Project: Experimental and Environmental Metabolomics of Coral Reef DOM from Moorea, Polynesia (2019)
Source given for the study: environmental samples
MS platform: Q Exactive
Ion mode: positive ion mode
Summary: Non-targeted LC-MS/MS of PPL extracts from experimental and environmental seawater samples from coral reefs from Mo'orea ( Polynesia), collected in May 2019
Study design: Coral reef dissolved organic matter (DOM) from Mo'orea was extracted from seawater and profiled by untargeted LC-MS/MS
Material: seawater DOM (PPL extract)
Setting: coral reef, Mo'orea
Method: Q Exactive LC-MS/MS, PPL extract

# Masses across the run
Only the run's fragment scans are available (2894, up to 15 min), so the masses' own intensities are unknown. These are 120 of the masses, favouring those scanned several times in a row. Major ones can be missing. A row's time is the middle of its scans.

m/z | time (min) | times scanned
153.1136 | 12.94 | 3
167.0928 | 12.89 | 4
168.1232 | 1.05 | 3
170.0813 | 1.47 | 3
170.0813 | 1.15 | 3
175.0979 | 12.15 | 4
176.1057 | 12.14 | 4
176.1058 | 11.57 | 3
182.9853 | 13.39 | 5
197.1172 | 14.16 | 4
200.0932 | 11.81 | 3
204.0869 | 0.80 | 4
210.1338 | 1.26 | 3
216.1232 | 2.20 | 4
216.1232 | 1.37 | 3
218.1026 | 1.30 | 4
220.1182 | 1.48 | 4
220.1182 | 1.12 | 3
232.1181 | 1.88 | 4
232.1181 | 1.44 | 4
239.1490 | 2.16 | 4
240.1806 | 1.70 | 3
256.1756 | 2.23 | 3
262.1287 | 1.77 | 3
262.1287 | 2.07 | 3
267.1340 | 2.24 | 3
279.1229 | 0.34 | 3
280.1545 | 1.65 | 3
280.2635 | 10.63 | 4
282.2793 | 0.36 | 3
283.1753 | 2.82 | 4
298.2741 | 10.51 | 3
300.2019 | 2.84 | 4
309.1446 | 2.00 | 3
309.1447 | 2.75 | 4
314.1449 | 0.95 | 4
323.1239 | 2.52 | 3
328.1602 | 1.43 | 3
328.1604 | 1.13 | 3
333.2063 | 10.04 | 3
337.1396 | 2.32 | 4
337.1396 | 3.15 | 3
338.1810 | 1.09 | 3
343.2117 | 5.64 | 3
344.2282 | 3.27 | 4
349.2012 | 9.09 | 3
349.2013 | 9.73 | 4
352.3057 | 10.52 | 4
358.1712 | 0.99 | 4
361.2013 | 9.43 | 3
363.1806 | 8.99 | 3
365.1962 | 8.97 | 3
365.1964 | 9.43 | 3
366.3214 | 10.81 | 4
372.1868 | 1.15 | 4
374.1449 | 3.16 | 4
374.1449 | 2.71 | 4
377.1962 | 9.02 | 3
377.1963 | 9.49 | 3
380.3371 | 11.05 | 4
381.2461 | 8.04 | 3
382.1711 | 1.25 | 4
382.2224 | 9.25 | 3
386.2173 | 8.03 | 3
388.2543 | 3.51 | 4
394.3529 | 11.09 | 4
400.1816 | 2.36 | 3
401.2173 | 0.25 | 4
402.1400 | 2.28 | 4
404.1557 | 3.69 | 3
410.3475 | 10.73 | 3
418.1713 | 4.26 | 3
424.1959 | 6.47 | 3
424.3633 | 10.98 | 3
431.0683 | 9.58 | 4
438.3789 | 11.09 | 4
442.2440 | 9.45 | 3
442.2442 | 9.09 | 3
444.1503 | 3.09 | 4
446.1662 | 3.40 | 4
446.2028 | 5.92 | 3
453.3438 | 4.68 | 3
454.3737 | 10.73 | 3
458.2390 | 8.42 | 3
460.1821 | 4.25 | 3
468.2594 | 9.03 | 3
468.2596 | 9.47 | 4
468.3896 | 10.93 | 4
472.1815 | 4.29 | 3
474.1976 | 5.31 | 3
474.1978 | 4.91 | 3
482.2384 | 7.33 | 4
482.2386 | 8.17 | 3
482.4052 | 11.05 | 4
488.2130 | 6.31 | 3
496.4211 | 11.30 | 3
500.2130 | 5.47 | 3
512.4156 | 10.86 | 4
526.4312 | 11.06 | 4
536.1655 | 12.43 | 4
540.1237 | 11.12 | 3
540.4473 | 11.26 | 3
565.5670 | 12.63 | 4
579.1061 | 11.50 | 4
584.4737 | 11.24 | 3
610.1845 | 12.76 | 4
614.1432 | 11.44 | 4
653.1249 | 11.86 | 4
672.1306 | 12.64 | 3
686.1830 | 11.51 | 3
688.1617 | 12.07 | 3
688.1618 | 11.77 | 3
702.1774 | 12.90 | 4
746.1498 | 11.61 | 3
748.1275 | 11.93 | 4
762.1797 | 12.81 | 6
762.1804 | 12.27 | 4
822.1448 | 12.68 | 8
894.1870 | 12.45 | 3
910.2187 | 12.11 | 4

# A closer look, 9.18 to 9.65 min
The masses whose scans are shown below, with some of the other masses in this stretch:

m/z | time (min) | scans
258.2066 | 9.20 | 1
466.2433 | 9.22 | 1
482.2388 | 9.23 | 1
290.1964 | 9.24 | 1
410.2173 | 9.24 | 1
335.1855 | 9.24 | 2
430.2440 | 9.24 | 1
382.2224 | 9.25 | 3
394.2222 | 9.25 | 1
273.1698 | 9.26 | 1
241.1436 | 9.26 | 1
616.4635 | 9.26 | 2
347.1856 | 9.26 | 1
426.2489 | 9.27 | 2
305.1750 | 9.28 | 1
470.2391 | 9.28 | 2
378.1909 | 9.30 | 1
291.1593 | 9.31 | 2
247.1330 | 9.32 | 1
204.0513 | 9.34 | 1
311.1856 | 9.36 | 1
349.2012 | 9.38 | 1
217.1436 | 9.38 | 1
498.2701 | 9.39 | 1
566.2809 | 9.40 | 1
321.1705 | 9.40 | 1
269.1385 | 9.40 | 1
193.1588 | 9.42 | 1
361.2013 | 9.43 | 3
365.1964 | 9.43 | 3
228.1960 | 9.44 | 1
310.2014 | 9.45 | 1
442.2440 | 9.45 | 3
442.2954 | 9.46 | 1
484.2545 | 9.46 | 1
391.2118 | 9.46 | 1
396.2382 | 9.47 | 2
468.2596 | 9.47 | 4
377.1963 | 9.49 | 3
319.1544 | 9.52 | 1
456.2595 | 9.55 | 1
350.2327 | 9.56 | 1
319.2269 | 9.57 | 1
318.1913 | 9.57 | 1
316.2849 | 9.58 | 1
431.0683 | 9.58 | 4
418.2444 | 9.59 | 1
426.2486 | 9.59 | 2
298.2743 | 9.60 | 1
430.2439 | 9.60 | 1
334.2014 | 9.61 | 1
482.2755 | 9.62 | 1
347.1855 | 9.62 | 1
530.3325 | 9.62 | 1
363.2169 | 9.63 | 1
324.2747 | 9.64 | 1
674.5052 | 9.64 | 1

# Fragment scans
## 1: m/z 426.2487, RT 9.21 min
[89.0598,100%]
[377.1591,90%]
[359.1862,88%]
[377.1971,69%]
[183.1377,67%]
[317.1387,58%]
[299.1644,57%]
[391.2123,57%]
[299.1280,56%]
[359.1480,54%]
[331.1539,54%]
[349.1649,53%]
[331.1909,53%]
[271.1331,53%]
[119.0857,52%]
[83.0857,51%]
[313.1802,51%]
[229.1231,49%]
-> Ion C22H36NO7+, likely [M+NH4]+ of C22H32O7; structure open.
Peaks:
- 391.2123 C22H31O6+ (H2O + NH3 lost)
- 377.1971 C21H29O6+
- 359.1862 C21H27O5+
- 349.1649 C19H25O6+
- 331.1909 C20H27O4+
- 331.1539 C19H23O5+
- 313.1802 C20H25O3+
- 299.1644 C19H23O3+
- 229.1231 C15H17O2+
- 183.1377 C11H19O2+
- 119.0857 C9H11+
- 89.0598 C4H9O2+
- 83.0857 C6H11+

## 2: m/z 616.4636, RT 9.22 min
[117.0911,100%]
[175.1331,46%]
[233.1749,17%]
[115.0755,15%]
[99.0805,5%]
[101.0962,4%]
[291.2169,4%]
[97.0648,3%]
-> [M+NH4]+ of C30H62O11: PPG (10), CC(O)COC(C)COC(C)COC(C)COC(C)COC(C)COC(C)COC(C)COC(C)COC(C)CO, or an isomer much like it. Class: Organooxygen compounds.
Ranked candidates for C30H62O11 [M+NH4]+:
- PPG (10), CC(O)COC(C)COC(C)COC(C)COC(C)COC(C)COC(C)COC(C)COC(C)COC(C)CO: 47%
- CC(O)COC(C)COC(C)COC(C)COC(C)COCC(C)OCC(C)OCC(C)OCC(C)OCC(C)O: 10%
- none of these: 43%
Peaks:
- 233.1749 C12H25O4+
- 175.1331 C9H19O3+
- 117.0911 C6H13O2+
- 115.0755 C6H11O2+
- 99.0805 C6H11O+

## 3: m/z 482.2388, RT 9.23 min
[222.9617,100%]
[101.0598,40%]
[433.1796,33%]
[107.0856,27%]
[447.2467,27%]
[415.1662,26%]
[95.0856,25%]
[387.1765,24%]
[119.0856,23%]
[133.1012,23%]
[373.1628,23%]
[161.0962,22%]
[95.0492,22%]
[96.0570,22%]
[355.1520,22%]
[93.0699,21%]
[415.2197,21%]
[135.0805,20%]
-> Tentative composition C24H36NO9+. This ion alone may not settle the call.
Peaks:
- 415.2197 C20H33NO8+•
- 161.0962 C11H13O+
- 135.0805 C9H11O+
- 133.1012 C10H13+
- 119.0856 C9H11+
- 107.0856 C8H11+
- 101.0598 C5H9O2+
- 95.0856 C7H11+
- 95.0492 C6H7O+
- 93.0699 C7H9+

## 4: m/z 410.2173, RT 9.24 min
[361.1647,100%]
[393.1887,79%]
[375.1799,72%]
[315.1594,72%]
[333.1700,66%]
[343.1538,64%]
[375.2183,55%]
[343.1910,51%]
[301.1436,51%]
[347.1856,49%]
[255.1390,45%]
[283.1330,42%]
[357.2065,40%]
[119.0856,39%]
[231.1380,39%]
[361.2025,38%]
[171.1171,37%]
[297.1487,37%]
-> Ion C21H32NO7+, likely [M+NH4]+ of C21H28O7; structure open.
Peaks:
- 375.1799 C21H27O6+ (H2O + NH3 lost)
- 361.1647 C20H25O6+
- 347.1856 C20H27O5+ (CH5NO2 lost)
- 343.1538 C20H23O5+
- 333.1700 C19H25O5+ (C2H7NO2 lost)
- 315.1594 C19H23O4+
- 301.1436 C18H21O4+
- 297.1487 C19H21O3+
- 283.1330 C18H19O3+
- 231.1380 C15H19O2+ (C6H13NO5 lost)
- 171.1171 C13H15+
- 119.0856 C9H11+

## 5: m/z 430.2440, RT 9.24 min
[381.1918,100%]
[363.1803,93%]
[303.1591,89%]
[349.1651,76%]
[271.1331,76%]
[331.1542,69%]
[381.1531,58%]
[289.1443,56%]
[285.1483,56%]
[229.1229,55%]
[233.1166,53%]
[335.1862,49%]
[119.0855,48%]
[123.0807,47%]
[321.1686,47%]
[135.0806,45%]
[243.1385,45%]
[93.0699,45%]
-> Ion C21H36NO8+, likely [M+NH4]+ of C21H32O8; structure open.
Peaks:
- 381.1918 C20H29O7+
- 363.1803 C20H27O6+
- 349.1651 C19H25O6+
- 335.1862 C19H27O5+
- 331.1542 C19H23O5+
- 303.1591 C18H23O4+
- 285.1483 C18H21O3+
- 233.1166 C14H17O3+
- 229.1229 C15H17O2+
- 135.0806 C9H11O+
- 123.0807 C8H11O+
- 119.0855 C9H11+
- 93.0699 C7H9+

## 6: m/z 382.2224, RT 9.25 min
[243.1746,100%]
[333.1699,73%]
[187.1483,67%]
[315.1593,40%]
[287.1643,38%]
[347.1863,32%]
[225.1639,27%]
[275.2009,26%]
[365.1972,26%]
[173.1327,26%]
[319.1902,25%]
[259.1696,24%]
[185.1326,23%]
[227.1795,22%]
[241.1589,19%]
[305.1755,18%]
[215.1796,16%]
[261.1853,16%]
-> Ion C20H32NO6+, likely [M+NH4]+ of C20H28O6; structure open.
Peaks:
- 365.1972 C20H29O6+ (NH3 lost)
- 347.1863 C20H27O5+ (H2O + NH3 lost)
- 333.1699 C19H25O5+
- 319.1902 C19H27O4+ (CH5NO2 lost)
- 315.1593 C19H23O4+
- 305.1755 C18H25O4+ (C2H7NO2 lost)
- 287.1643 C18H23O3+
- 275.2009 C18H27O2+ (C2H5NO4 lost)
- 261.1853 C17H25O2+ (C3H7NO4 lost)
- 259.1696 C17H23O2+ (C3H9NO4 lost)
- 243.1746 C17H23O+ (C3H9NO5 lost)
- 241.1589 C17H21O+
- 227.1795 C17H23+ (C3H9NO6 lost)
- 225.1639 C17H21+
- 215.1796 C16H23+ (C4H9NO6 lost)
- 187.1483 C14H19+ (C6H13NO6 lost)
- 185.1326 C14H17+ (C6H15NO6 lost)
- 173.1327 C13H17+

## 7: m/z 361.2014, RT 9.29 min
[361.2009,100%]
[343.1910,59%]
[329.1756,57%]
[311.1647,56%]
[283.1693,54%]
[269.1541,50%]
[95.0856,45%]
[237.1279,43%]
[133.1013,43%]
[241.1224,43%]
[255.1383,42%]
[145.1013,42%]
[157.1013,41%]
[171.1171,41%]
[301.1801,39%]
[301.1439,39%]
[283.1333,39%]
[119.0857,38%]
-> The ion is C21H29O5+.
Peaks:
- 361.2009 precursor
- 343.1910 C21H27O4+ (H2O lost)
- 329.1756 C20H25O4+ (CH4O lost)
- 311.1647 C20H23O3+
- 301.1801 C19H25O3+ (C2H4O2 lost)
- 301.1439 C18H21O4+ (C3H8O lost)
- 283.1693 C19H23O2+ (C2H6O3 lost)
- 283.1333 C18H19O3+
- 269.1541 C18H21O2+ (C3H8O3 lost)
- 255.1383 C17H19O2+ (C4H10O3 lost)
- 241.1224 C16H17O2+ (C5H12O3 lost)
- 171.1171 C13H15+ (C8H14O5 lost)
- 157.1013 C12H13+
- 145.1013 C11H13+
- 133.1013 C10H13+
- 119.0857 C9H11+
- 95.0856 C7H11+

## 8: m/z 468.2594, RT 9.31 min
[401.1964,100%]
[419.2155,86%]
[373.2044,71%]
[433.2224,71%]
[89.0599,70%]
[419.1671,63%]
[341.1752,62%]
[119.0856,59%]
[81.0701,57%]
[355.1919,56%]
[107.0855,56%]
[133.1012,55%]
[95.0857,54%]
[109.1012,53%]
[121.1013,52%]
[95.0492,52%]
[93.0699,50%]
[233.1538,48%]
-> Ion C24H38NO8+, likely [M+NH4]+ of C24H34O8; structure open.
Peaks:
- 433.2224 C24H33O7+ (H2O + NH3 lost)
- 401.1964 C23H29O6+
- 355.1919 C22H27O4+
- 341.1752 C21H25O4+
- 233.1538 C15H21O2+
- 133.1012 C10H13+
- 121.1013 C9H13+
- 119.0856 C9H11+
- 109.1012 C8H13+
- 107.0855 C8H11+
- 95.0857 C7H11+
- 95.0492 C6H7O+
- 93.0699 C7H9+
- 89.0599 C4H9O2+
- 81.0701 C6H9+

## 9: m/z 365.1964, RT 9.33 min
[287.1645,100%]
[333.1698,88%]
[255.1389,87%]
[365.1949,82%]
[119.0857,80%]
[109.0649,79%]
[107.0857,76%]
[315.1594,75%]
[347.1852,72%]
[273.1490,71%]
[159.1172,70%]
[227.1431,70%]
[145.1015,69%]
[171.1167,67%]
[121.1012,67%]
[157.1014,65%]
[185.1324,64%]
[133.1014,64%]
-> The ion is C20H29O6+.
Peaks:
- 365.1949 precursor
- 347.1852 C20H27O5+ (H2O lost)
- 333.1698 C19H25O5+ (CH4O lost)
- 315.1594 C19H23O4+
- 287.1645 C18H23O3+ (C2H6O3 lost)
- 273.1490 C17H21O3+ (C3H8O3 lost)
- 255.1389 C17H19O2+
- 227.1431 C16H19O+ (C4H10O5 lost)
- 185.1324 C14H17+ (C6H12O6 lost)
- 171.1167 C13H15+ (C7H14O6 lost)
- 159.1172 C12H15+
- 157.1014 C12H13+
- 145.1015 C11H13+
- 133.1014 C10H13+
- 121.1012 C9H13+
- 119.0857 C9H11+
- 109.0649 C7H9O+
- 107.0857 C8H11+

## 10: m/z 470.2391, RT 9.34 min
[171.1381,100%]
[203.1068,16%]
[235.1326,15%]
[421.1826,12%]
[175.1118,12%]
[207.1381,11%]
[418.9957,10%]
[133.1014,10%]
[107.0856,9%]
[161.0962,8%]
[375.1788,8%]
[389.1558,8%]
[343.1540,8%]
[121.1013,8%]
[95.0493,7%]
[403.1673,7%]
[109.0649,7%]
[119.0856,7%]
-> Ion C23H36NO9+, likely [M+NH4]+ of C23H32O9; structure open.
Peaks:
- 343.1540 C20H23O5+
- 235.1326 C14H19O3+
- 207.1381 C13H19O2+
- 203.1068 C13H15O2+
- 175.1118 C12H15O+
- 171.1381 C10H19O2+
- 161.0962 C11H13O+
- 133.1014 C10H13+
- 121.1013 C9H13+
- 119.0856 C9H11+
- 109.0649 C7H9O+
- 107.0856 C8H11+
- 95.0493 C6H7O+

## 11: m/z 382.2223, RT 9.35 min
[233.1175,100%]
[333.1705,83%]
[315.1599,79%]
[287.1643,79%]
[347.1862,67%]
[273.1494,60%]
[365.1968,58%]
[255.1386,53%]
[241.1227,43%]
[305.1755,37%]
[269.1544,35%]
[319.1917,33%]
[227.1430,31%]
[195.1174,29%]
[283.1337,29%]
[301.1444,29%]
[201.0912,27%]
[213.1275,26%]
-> Ion C20H32NO6+, likely [M+NH4]+ of C20H28O6; structure open.
Peaks:
- 365.1968 C20H29O6+ (NH3 lost)
- 347.1862 C20H27O5+ (H2O + NH3 lost)
- 333.1705 C19H25O5+
- 319.1917 C19H27O4+ (CH5NO2 lost)
- 315.1599 C19H23O4+
- 305.1755 C18H25O4+ (C2H7NO2 lost)
- 301.1444 C18H21O4+
- 287.1643 C18H23O3+
- 283.1337 C18H19O3+
- 273.1494 C17H21O3+
- 269.1544 C18H21O2+
- 255.1386 C17H19O2+
- 233.1175 C14H17O3+ (C6H15NO3 lost)
- 201.0912 C13H13O2+
- 195.1174 C15H15+

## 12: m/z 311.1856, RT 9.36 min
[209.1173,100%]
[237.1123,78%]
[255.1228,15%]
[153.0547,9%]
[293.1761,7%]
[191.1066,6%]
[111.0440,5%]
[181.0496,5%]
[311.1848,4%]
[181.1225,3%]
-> Tentative composition C17H27O5+.
Peaks:
- 311.1848 precursor
- 293.1761 C17H25O4+ (H2O lost)
- 255.1228 C13H19O5+ (C4H8 lost)
- 237.1123 C13H17O4+ (C4H10O lost)
- 209.1173 C12H17O3+ (C5H10O2 lost)
- 191.1066 C12H15O2+ (C5H12O3 lost)
- 181.0496 C9H9O4+ (C8H18O lost)
- 153.0547 C8H9O3+ (C9H18O2 lost)
- 111.0440 C6H7O2+

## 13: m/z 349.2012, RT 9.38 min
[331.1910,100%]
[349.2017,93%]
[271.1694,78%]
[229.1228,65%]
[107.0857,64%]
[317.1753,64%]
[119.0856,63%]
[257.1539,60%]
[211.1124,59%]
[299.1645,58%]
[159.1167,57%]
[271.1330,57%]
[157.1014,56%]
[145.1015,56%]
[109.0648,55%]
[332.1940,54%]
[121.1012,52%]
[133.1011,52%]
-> The ion is C20H29O5+.
Peaks:
- 349.2017 precursor
- 331.1910 C20H27O4+ (H2O lost)
- 317.1753 C19H25O4+ (CH4O lost)
- 299.1645 C19H23O3+
- 271.1694 C18H23O2+ (C2H6O3 lost)
- 271.1330 C17H19O3+
- 257.1539 C17H21O2+ (C3H8O3 lost)
- 229.1228 C15H17O2+ (C5H12O3 lost)
- 159.1167 C12H15+ (C8H14O5 lost)
- 157.1014 C12H13+ (C8H16O5 lost)
- 145.1015 C11H13+
- 133.1011 C10H13+
- 121.1012 C9H13+
- 119.0856 C9H11+
- 109.0648 C7H9O+
- 107.0857 C8H11+

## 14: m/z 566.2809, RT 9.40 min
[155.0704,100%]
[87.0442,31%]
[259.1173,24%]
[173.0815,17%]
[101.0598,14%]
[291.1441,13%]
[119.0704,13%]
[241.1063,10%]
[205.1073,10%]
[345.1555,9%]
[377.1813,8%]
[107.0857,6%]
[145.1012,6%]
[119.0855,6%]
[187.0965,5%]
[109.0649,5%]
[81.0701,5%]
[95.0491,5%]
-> Ion C25H44NO13+, likely [M+NH4]+ of C25H40O13; structure open.
Peaks:
- 377.1813 C17H29O9+ (C8H15NO4 lost)
- 345.1555 C16H25O8+
- 291.1441 C13H23O7+
- 259.1173 C12H19O6+
- 205.1073 C9H17O5+
- 187.0965 C9H15O4+
- 173.0815 C8H13O4+
- 155.0704 C8H11O3+
- 145.1012 C11H13+
- 119.0855 C9H11+
- 119.0704 C5H11O3+
- 109.0649 C7H9O+
- 107.0857 C8H11+
- 101.0598 C5H9O2+
- 95.0491 C6H7O+
- 87.0442 C4H7O2+
- 81.0701 C6H9+

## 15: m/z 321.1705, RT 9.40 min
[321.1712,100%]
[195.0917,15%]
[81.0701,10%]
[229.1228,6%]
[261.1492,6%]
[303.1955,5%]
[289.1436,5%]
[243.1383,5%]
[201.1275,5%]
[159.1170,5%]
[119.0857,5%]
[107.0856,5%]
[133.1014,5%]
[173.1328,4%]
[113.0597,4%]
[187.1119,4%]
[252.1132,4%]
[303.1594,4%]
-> The ion is C18H25O5+.
Peaks:
- 321.1712 precursor
- 303.1594 C18H23O4+ (H2O lost)
- 289.1436 C17H21O4+ (CH4O lost)
- 261.1492 C16H21O3+ (C2H4O2 lost)
- 243.1383 C16H19O2+ (C2H6O3 lost)
- 229.1228 C15H17O2+ (C3H8O3 lost)
- 201.1275 C14H17O+ (C4H8O4 lost)
- 187.1119 C13H15O+ (C5H10O4 lost)
- 173.1328 C13H17+ (C5H8O5 lost)
- 159.1170 C12H15+ (C6H10O5 lost)
- 133.1014 C10H13+ (C8H12O5 lost)
- 119.0857 C9H11+
- 113.0597 C6H9O2+
- 107.0856 C8H11+
- 81.0701 C6H9+

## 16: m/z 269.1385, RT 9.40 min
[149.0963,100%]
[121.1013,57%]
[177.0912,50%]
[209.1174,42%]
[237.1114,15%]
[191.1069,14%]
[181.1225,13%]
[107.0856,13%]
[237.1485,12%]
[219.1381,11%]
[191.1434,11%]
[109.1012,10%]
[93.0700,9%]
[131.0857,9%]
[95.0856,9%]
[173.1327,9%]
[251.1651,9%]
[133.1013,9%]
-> The ion is C14H21O5+.
Peaks:
- 237.1114 C13H17O4+ (CH4O lost)
- 209.1174 C12H17O3+ (C2H4O2 lost)
- 191.1434 C13H19O+ (CH2O4 lost)
- 191.1069 C12H15O2+ (C2H6O3 lost)
- 181.1225 C11H17O2+ (C3H4O3 lost)
- 177.0912 C11H13O2+ (C3H8O3 lost)
- 173.1327 C13H17+ (CH4O5 lost)
- 149.0963 C10H13O+ (C4H8O4 lost)
- 133.1013 C10H13+ (C4H8O5 lost)
- 131.0857 C10H11+ (C4H10O5 lost)
- 121.1013 C9H13+ (C5H8O5 lost)
- 109.1012 C8H13+ (C6H8O5 lost)
- 107.0856 C8H11+ (C6H10O5 lost)
- 95.0856 C7H11+ (C7H10O5 lost)
- 93.0700 C7H9+ (C7H12O5 lost)

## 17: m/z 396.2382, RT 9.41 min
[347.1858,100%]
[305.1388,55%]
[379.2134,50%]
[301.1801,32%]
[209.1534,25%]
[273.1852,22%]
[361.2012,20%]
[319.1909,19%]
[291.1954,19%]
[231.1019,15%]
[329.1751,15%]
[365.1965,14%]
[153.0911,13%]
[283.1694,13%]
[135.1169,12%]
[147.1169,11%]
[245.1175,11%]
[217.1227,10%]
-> Ion C21H34NO6+, likely [M+NH4]+ of C21H30O6; structure open.
Peaks:
- 365.1965 C20H29O6+ (CH5N lost)
- 361.2012 C21H29O5+ (H2O + NH3 lost)
- 347.1858 C20H27O5+
- 329.1751 C20H25O4+
- 319.1909 C19H27O4+ (C2H7NO2 lost)
- 301.1801 C19H25O3+
- 291.1954 C18H27O3+ (C3H7NO3 lost)
- 283.1694 C19H23O2+
- 273.1852 C18H25O2+ (C3H9NO4 lost)
- 217.1227 C14H17O2+ (C7H17NO4 lost)
- 209.1534 C13H21O2+ (C8H13NO4 lost)
- 153.0911 C9H13O2+
- 147.1169 C11H15+
- 135.1169 C10H15+

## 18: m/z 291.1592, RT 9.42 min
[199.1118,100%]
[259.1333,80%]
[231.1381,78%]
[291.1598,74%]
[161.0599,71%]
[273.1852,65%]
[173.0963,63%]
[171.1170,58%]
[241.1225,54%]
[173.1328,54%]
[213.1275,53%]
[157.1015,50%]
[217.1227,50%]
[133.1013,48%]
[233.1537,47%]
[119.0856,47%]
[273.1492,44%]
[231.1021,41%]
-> The ion is C17H23O4+.
Peaks:
- 291.1598 precursor
- 273.1492 C17H21O3+ (H2O lost)
- 259.1333 C16H19O3+ (CH4O lost)
- 241.1225 C16H17O2+
- 233.1537 C15H21O2+ (C2H2O2 lost)
- 231.1381 C15H19O2+ (C2H4O2 lost)
- 231.1021 C14H15O3+ (C3H8O lost)
- 217.1227 C14H17O2+ (C3H6O2 lost)
- 213.1275 C15H17O+ (C2H6O3 lost)
- 199.1118 C14H15O+ (C3H8O3 lost)
- 173.1328 C13H17+ (C4H6O4 lost)
- 173.0963 C12H13O+ (C5H10O3 lost)
- 171.1170 C13H15+ (C4H8O4 lost)
- 161.0599 C10H9O2+ (C7H14O2 lost)
- 157.1015 C12H13+ (C5H10O4 lost)
- 133.1013 C10H13+ (C7H10O4 lost)
- 119.0856 C9H11+ (C8H12O4 lost)

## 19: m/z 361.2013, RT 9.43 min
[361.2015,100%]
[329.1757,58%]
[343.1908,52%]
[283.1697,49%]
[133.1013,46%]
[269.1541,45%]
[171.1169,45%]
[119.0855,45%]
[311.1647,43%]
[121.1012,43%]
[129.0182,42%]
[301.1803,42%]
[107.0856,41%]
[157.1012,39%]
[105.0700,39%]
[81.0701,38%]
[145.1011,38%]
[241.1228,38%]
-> The ion is C21H29O5+.
Peaks:
- 361.2015 precursor
- 343.1908 C21H27O4+ (H2O lost)
- 329.1757 C20H25O4+ (CH4O lost)
- 311.1647 C20H23O3+
- 301.1803 C19H25O3+ (C2H4O2 lost)
- 283.1697 C19H23O2+ (C2H6O3 lost)
- 269.1541 C18H21O2+ (C3H8O3 lost)
- 241.1228 C16H17O2+ (C5H12O3 lost)
- 171.1169 C13H15+ (C8H14O5 lost)
- 157.1012 C12H13+
- 145.1011 C11H13+
- 133.1013 C10H13+
- 129.0182 C5H5O4+
- 121.1012 C9H13+
- 119.0855 C9H11+
- 107.0856 C8H11+
- 105.0700 C8H9+
- 81.0701 C6H9+

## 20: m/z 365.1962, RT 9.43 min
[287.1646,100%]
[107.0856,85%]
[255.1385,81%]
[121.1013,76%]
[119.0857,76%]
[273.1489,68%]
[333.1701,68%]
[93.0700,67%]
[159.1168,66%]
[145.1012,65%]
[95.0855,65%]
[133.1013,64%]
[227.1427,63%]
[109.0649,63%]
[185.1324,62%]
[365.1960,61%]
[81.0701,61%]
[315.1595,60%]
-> The ion is C20H29O6+.
Peaks:
- 365.1960 precursor
- 333.1701 C19H25O5+ (CH4O lost)
- 315.1595 C19H23O4+
- 287.1646 C18H23O3+ (C2H6O3 lost)
- 273.1489 C17H21O3+ (C3H8O3 lost)
- 255.1385 C17H19O2+
- 227.1427 C16H19O+ (C4H10O5 lost)
- 185.1324 C14H17+ (C6H12O6 lost)
- 159.1168 C12H15+
- 145.1012 C11H13+
- 133.1013 C10H13+
- 121.1013 C9H13+
- 119.0857 C9H11+
- 109.0649 C7H9O+
- 107.0856 C8H11+
- 95.0855 C7H11+
- 93.0700 C7H9+
- 81.0701 C6H9+

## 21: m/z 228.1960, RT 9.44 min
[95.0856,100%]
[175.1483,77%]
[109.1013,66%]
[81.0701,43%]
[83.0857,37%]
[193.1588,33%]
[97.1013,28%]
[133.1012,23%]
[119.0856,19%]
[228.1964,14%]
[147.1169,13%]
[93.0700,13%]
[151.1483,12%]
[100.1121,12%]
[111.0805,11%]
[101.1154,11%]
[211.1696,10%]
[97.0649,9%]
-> The ion is C13H26NO2+. Class: Fatty Acyls.
Peaks:
- 228.1964 precursor
- 211.1696 C13H23O2+ (NH3 lost)
- 193.1588 C13H21O+ (H2O + NH3 lost)
- 175.1483 C13H19+ (2 H2O + NH3 lost)
- 151.1483 C11H19+ (C2H7NO2 lost)
- 147.1169 C11H15+
- 133.1012 C10H13+
- 119.0856 C9H11+
- 111.0805 C7H11O+ (C6H15NO lost)
- 109.1013 C8H13+ (C5H13NO2 lost)
- 100.1121 C6H14N+ (C7H12O2 lost)
- 97.1013 C7H13+ (C6H13NO2 lost)
- 97.0649 C6H9O+ (C7H17NO lost)
- 95.0856 C7H11+ (C6H15NO2 lost)
- 93.0700 C7H9+
- 83.0857 C6H11+ (C7H15NO2 lost)
- 81.0701 C6H9+ (C7H17NO2 lost)

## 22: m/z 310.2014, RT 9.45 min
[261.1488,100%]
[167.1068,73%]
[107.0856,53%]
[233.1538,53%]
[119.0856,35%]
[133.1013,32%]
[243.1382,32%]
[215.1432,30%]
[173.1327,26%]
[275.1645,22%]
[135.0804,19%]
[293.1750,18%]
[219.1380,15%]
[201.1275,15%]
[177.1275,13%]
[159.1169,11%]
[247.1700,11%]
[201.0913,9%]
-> The ion is C17H28NO4+.
Peaks:
- 293.1750 C17H25O4+ (NH3 lost)
- 275.1645 C17H23O3+ (H2O + NH3 lost)
- 261.1488 C16H21O3+
- 247.1700 C16H23O2+ (CH5NO2 lost)
- 243.1382 C16H19O2+
- 233.1538 C15H21O2+ (C2H7NO2 lost)
- 219.1380 C14H19O2+ (C3H9NO2 lost)
- 215.1432 C15H19O+
- 201.1275 C14H17O+
- 177.1275 C12H17O+ (C5H11NO3 lost)
- 173.1327 C13H17+ (C4H11NO4 lost)
- 167.1068 C10H15O2+ (C7H13NO2 lost)
- 159.1169 C12H15+ (C5H13NO4 lost)
- 135.0804 C9H11O+ (C8H17NO3 lost)
- 133.1013 C10H13+ (C7H15NO4 lost)
- 119.0856 C9H11+ (C8H17NO4 lost)
- 107.0856 C8H11+

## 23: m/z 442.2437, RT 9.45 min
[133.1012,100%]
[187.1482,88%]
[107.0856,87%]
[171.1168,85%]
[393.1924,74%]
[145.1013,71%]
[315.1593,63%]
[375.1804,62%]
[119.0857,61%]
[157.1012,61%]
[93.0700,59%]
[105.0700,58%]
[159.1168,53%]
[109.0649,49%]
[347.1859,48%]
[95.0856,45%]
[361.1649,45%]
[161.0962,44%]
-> Ion C22H36NO8+, likely [M+NH4]+ of C22H32O8; structure open.
Peaks:
- 393.1924 C21H29O7+
- 375.1804 C21H27O6+
- 361.1649 C20H25O6+
- 347.1859 C20H27O5+
- 315.1593 C19H23O4+
- 187.1482 C14H19+
- 171.1168 C13H15+
- 161.0962 C11H13O+
- 159.1168 C12H15+
- 157.1012 C12H13+
- 145.1013 C11H13+
- 133.1012 C10H13+
- 119.0857 C9H11+
- 109.0649 C7H9O+
- 107.0856 C8H11+
- 105.0700 C8H9+
- 95.0856 C7H11+
- 93.0700 C7H9+

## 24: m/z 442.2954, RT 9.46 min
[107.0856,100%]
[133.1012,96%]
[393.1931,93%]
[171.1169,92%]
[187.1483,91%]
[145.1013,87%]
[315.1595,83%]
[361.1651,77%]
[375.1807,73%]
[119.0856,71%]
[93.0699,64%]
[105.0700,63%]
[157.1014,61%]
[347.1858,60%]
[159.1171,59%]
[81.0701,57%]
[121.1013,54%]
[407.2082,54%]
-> The ion is C27H40NO4+.
Peaks:
- 315.1595 C19H23O4+ (C8H17N lost)
- 187.1483 C14H19+
- 171.1169 C13H15+
- 159.1171 C12H15+
- 157.1014 C12H13+
- 145.1013 C11H13+
- 133.1012 C10H13+
- 121.1013 C9H13+
- 119.0856 C9H11+
- 107.0856 C8H11+
- 105.0700 C8H9+
- 93.0699 C7H9+
- 81.0701 C6H9+

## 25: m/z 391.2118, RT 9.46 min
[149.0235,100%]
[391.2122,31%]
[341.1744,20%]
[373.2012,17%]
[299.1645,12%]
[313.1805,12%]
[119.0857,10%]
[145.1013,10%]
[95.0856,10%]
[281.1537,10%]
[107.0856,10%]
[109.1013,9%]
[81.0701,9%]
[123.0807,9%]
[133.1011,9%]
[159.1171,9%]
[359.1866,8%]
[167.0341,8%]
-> The ion is C22H31O6+.
Peaks:
- 391.2122 precursor
- 373.2012 C22H29O5+ (H2O lost)
- 359.1866 C21H27O5+ (CH4O lost)
- 341.1744 C21H25O4+
- 313.1805 C20H25O3+ (C2H6O3 lost)
- 299.1645 C19H23O3+ (C3H8O3 lost)
- 281.1537 C19H21O2+
- 167.0341 C8H7O4+
- 159.1171 C12H15+
- 149.0235 C8H5O3+
- 145.1013 C11H13+
- 133.1011 C10H13+
- 123.0807 C8H11O+
- 119.0857 C9H11+
- 109.1013 C8H13+
- 107.0856 C8H11+
- 95.0856 C7H11+
- 81.0701 C6H9+

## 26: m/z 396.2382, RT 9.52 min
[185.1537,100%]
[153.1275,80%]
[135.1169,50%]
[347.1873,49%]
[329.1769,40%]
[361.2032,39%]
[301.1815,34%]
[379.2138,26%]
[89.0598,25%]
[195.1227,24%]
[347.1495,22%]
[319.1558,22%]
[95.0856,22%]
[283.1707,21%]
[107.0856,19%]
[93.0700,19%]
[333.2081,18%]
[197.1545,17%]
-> Ion C21H34NO6+, likely [M+NH4]+ of C21H30O6; structure open.
Peaks:
- 197.1545 C12H21O2+ (C9H13NO4 lost)
- 195.1227 C8H19O5+
- 185.1537 C11H21O2+
- 153.1275 C10H17O+
- 135.1169 C10H15+
- 107.0856 C8H11+
- 95.0856 C7H11+
- 93.0700 C7H9+

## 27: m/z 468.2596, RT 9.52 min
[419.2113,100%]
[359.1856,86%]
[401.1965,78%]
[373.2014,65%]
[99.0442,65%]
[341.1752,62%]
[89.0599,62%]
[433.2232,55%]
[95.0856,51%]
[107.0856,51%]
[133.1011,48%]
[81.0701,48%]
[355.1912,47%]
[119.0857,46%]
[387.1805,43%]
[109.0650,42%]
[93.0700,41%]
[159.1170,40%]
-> Ion C24H38NO8+, likely [M+NH4]+ of C24H34O8; structure open.
Peaks:
- 433.2232 C24H33O7+ (H2O + NH3 lost)
- 401.1965 C23H29O6+
- 387.1805 C22H27O6+
- 373.2014 C22H29O5+
- 359.1856 C21H27O5+
- 355.1912 C22H27O4+
- 341.1752 C21H25O4+
- 159.1170 C12H15+
- 133.1011 C10H13+
- 119.0857 C9H11+
- 109.0650 C7H9O+
- 107.0856 C8H11+
- 99.0442 C5H7O2+
- 95.0856 C7H11+
- 93.0700 C7H9+
- 89.0599 C4H9O2+
- 81.0701 C6H9+

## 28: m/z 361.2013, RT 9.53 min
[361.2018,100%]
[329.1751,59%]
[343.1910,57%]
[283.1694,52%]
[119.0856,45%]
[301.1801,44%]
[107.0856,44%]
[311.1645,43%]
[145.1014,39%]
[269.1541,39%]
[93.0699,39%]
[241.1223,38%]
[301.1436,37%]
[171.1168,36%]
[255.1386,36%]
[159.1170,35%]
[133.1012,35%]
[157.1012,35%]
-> The ion is C21H29O5+.
Peaks:
- 361.2018 precursor
- 343.1910 C21H27O4+ (H2O lost)
- 329.1751 C20H25O4+ (CH4O lost)
- 311.1645 C20H23O3+
- 301.1801 C19H25O3+ (C2H4O2 lost)
- 301.1436 C18H21O4+ (C3H8O lost)
- 283.1694 C19H23O2+ (C2H6O3 lost)
- 269.1541 C18H21O2+ (C3H8O3 lost)
- 255.1386 C17H19O2+ (C4H10O3 lost)
- 241.1223 C16H17O2+ (C5H12O3 lost)
- 171.1168 C13H15+ (C8H14O5 lost)
- 159.1170 C12H15+
- 157.1012 C12H13+
- 145.1014 C11H13+
- 133.1012 C10H13+
- 119.0856 C9H11+
- 107.0856 C8H11+
- 93.0699 C7H9+

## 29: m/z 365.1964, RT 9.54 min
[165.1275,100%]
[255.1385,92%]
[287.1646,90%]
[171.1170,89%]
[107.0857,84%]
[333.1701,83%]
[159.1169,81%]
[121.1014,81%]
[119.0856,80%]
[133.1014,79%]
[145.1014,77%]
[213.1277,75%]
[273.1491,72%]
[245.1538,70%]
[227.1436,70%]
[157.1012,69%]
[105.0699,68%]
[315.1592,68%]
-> Ion C20H29O6+, likely [M+H]+ of C20H28O6; structure open.
Peaks:
- 333.1701 C19H25O5+ (CH4O lost)
- 315.1592 C19H23O4+
- 287.1646 C18H23O3+ (C2H6O3 lost)
- 273.1491 C17H21O3+ (C3H8O3 lost)
- 255.1385 C17H19O2+
- 245.1538 C16H21O2+ (C4H8O4 lost)
- 227.1436 C16H19O+ (C4H10O5 lost)
- 213.1277 C15H17O+ (C5H12O5 lost)
- 171.1170 C13H15+ (C7H14O6 lost)
- 165.1275 C11H17O+
- 159.1169 C12H15+
- 157.1012 C12H13+
- 145.1014 C11H13+
- 133.1014 C10H13+
- 121.1014 C9H13+
- 119.0856 C9H11+
- 107.0857 C8H11+
- 105.0699 C8H9+

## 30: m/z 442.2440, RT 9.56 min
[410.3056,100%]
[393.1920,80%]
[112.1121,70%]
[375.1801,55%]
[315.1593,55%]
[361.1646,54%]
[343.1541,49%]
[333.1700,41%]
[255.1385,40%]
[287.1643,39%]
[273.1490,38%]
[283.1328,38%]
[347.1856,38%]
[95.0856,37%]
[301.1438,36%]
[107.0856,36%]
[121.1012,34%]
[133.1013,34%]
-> The ion is C22H36NO8+.
Peaks:
- 393.1920 C21H29O7+
- 375.1801 C21H27O6+
- 361.1646 C20H25O6+
- 347.1856 C20H27O5+
- 343.1541 C20H23O5+
- 333.1700 C19H25O5+
- 315.1593 C19H23O4+
- 133.1013 C10H13+
- 121.1012 C9H13+
- 107.0856 C8H11+
- 95.0856 C7H11+

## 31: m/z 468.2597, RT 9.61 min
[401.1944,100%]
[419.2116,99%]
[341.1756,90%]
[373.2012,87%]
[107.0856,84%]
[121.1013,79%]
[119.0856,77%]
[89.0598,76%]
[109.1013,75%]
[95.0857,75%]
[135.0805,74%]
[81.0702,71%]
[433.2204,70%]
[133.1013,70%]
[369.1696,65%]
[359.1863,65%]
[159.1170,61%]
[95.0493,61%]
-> Ion C24H38NO8+, likely [M+NH4]+ of C24H34O8; structure open.
Peaks:
- 373.2012 C22H29O5+
- 369.1696 C22H25O5+
- 359.1863 C21H27O5+
- 341.1756 C21H25O4+
- 159.1170 C12H15+
- 135.0805 C9H11O+
- 133.1013 C10H13+
- 121.1013 C9H13+
- 119.0856 C9H11+
- 109.1013 C8H13+
- 107.0856 C8H11+
- 95.0857 C7H11+
- 95.0493 C6H7O+
- 89.0598 C4H9O2+
- 81.0702 C6H9+

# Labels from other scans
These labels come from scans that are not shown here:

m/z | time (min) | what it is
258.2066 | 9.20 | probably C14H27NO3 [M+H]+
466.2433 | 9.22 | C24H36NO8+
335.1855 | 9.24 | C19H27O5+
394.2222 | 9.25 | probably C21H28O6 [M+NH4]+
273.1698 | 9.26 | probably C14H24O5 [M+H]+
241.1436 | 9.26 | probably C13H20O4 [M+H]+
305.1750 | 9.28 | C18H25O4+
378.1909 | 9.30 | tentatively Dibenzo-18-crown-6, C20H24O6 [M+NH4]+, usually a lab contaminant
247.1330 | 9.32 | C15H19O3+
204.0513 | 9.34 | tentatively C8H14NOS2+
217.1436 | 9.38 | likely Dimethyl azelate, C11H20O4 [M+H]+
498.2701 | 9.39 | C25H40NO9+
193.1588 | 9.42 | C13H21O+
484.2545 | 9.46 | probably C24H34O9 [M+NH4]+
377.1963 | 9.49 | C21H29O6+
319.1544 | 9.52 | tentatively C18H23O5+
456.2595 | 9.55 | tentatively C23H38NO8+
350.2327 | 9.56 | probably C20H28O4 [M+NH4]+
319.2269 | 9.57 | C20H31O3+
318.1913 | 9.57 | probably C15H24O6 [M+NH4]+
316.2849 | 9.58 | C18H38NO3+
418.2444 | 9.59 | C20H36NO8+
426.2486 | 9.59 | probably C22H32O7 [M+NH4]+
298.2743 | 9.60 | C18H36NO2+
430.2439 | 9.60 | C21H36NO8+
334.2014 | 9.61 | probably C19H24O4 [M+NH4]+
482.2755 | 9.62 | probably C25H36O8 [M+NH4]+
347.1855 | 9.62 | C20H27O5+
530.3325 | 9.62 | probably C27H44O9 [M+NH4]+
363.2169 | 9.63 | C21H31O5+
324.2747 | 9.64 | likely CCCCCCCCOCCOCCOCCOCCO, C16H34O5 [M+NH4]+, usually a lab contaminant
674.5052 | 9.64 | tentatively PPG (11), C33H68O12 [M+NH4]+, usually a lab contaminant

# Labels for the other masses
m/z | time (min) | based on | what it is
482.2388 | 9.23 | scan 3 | tentatively C24H36NO9+
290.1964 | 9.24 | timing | probably [M+NH4]+ of the molecule that gives 273.1698 (C14H24O5)
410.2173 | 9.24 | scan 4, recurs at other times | probably C21H28O7 [M+NH4]+ (perhaps background, or a peak's tail)
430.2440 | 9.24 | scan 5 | probably C21H32O8 [M+NH4]+
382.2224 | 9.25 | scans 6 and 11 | probably C20H28O6 [M+NH4]+
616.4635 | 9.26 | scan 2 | PPG (10) or an isomer, C30H62O11 [M+NH4]+, usually a lab contaminant
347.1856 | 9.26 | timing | probably [M+H-H2O]+ of the molecule that gives 382.2224 (C20H28O6)
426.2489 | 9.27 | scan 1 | probably C22H32O7 [M+NH4]+
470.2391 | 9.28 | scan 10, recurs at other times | probably C23H32O9 [M+NH4]+ (perhaps background, or a peak's tail)
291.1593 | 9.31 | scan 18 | C17H23O4+
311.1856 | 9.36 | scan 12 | tentatively C17H27O5+
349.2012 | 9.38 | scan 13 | C20H29O5+
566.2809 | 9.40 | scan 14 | probably C25H40O13 [M+NH4]+
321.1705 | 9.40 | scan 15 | C18H25O5+
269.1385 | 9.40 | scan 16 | C14H21O5+
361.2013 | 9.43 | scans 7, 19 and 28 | C21H29O5+
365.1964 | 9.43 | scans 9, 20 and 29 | probably C20H28O6 [M+H]+
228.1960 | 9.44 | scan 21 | C13H26NO2+
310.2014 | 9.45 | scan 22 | C17H28NO4+
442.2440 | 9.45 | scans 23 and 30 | probably C22H32O8 [M+NH4]+
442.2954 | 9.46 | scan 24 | C27H40NO4+
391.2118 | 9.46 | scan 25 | C22H31O6+
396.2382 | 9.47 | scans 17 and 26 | probably C21H30O6 [M+NH4]+
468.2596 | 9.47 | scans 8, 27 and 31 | probably C24H34O8 [M+NH4]+
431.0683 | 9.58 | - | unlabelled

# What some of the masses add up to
- At 9.25 min, 2 masses probably come from one molecule, C20H28O6: 382.2224 [M+NH4]+ and 347.1856 [M+H-H2O]+.
- At 9.26 min, 2 masses probably come from one molecule, C14H24O5: 273.1698 [M+H]+ and 290.1964 [M+NH4]+.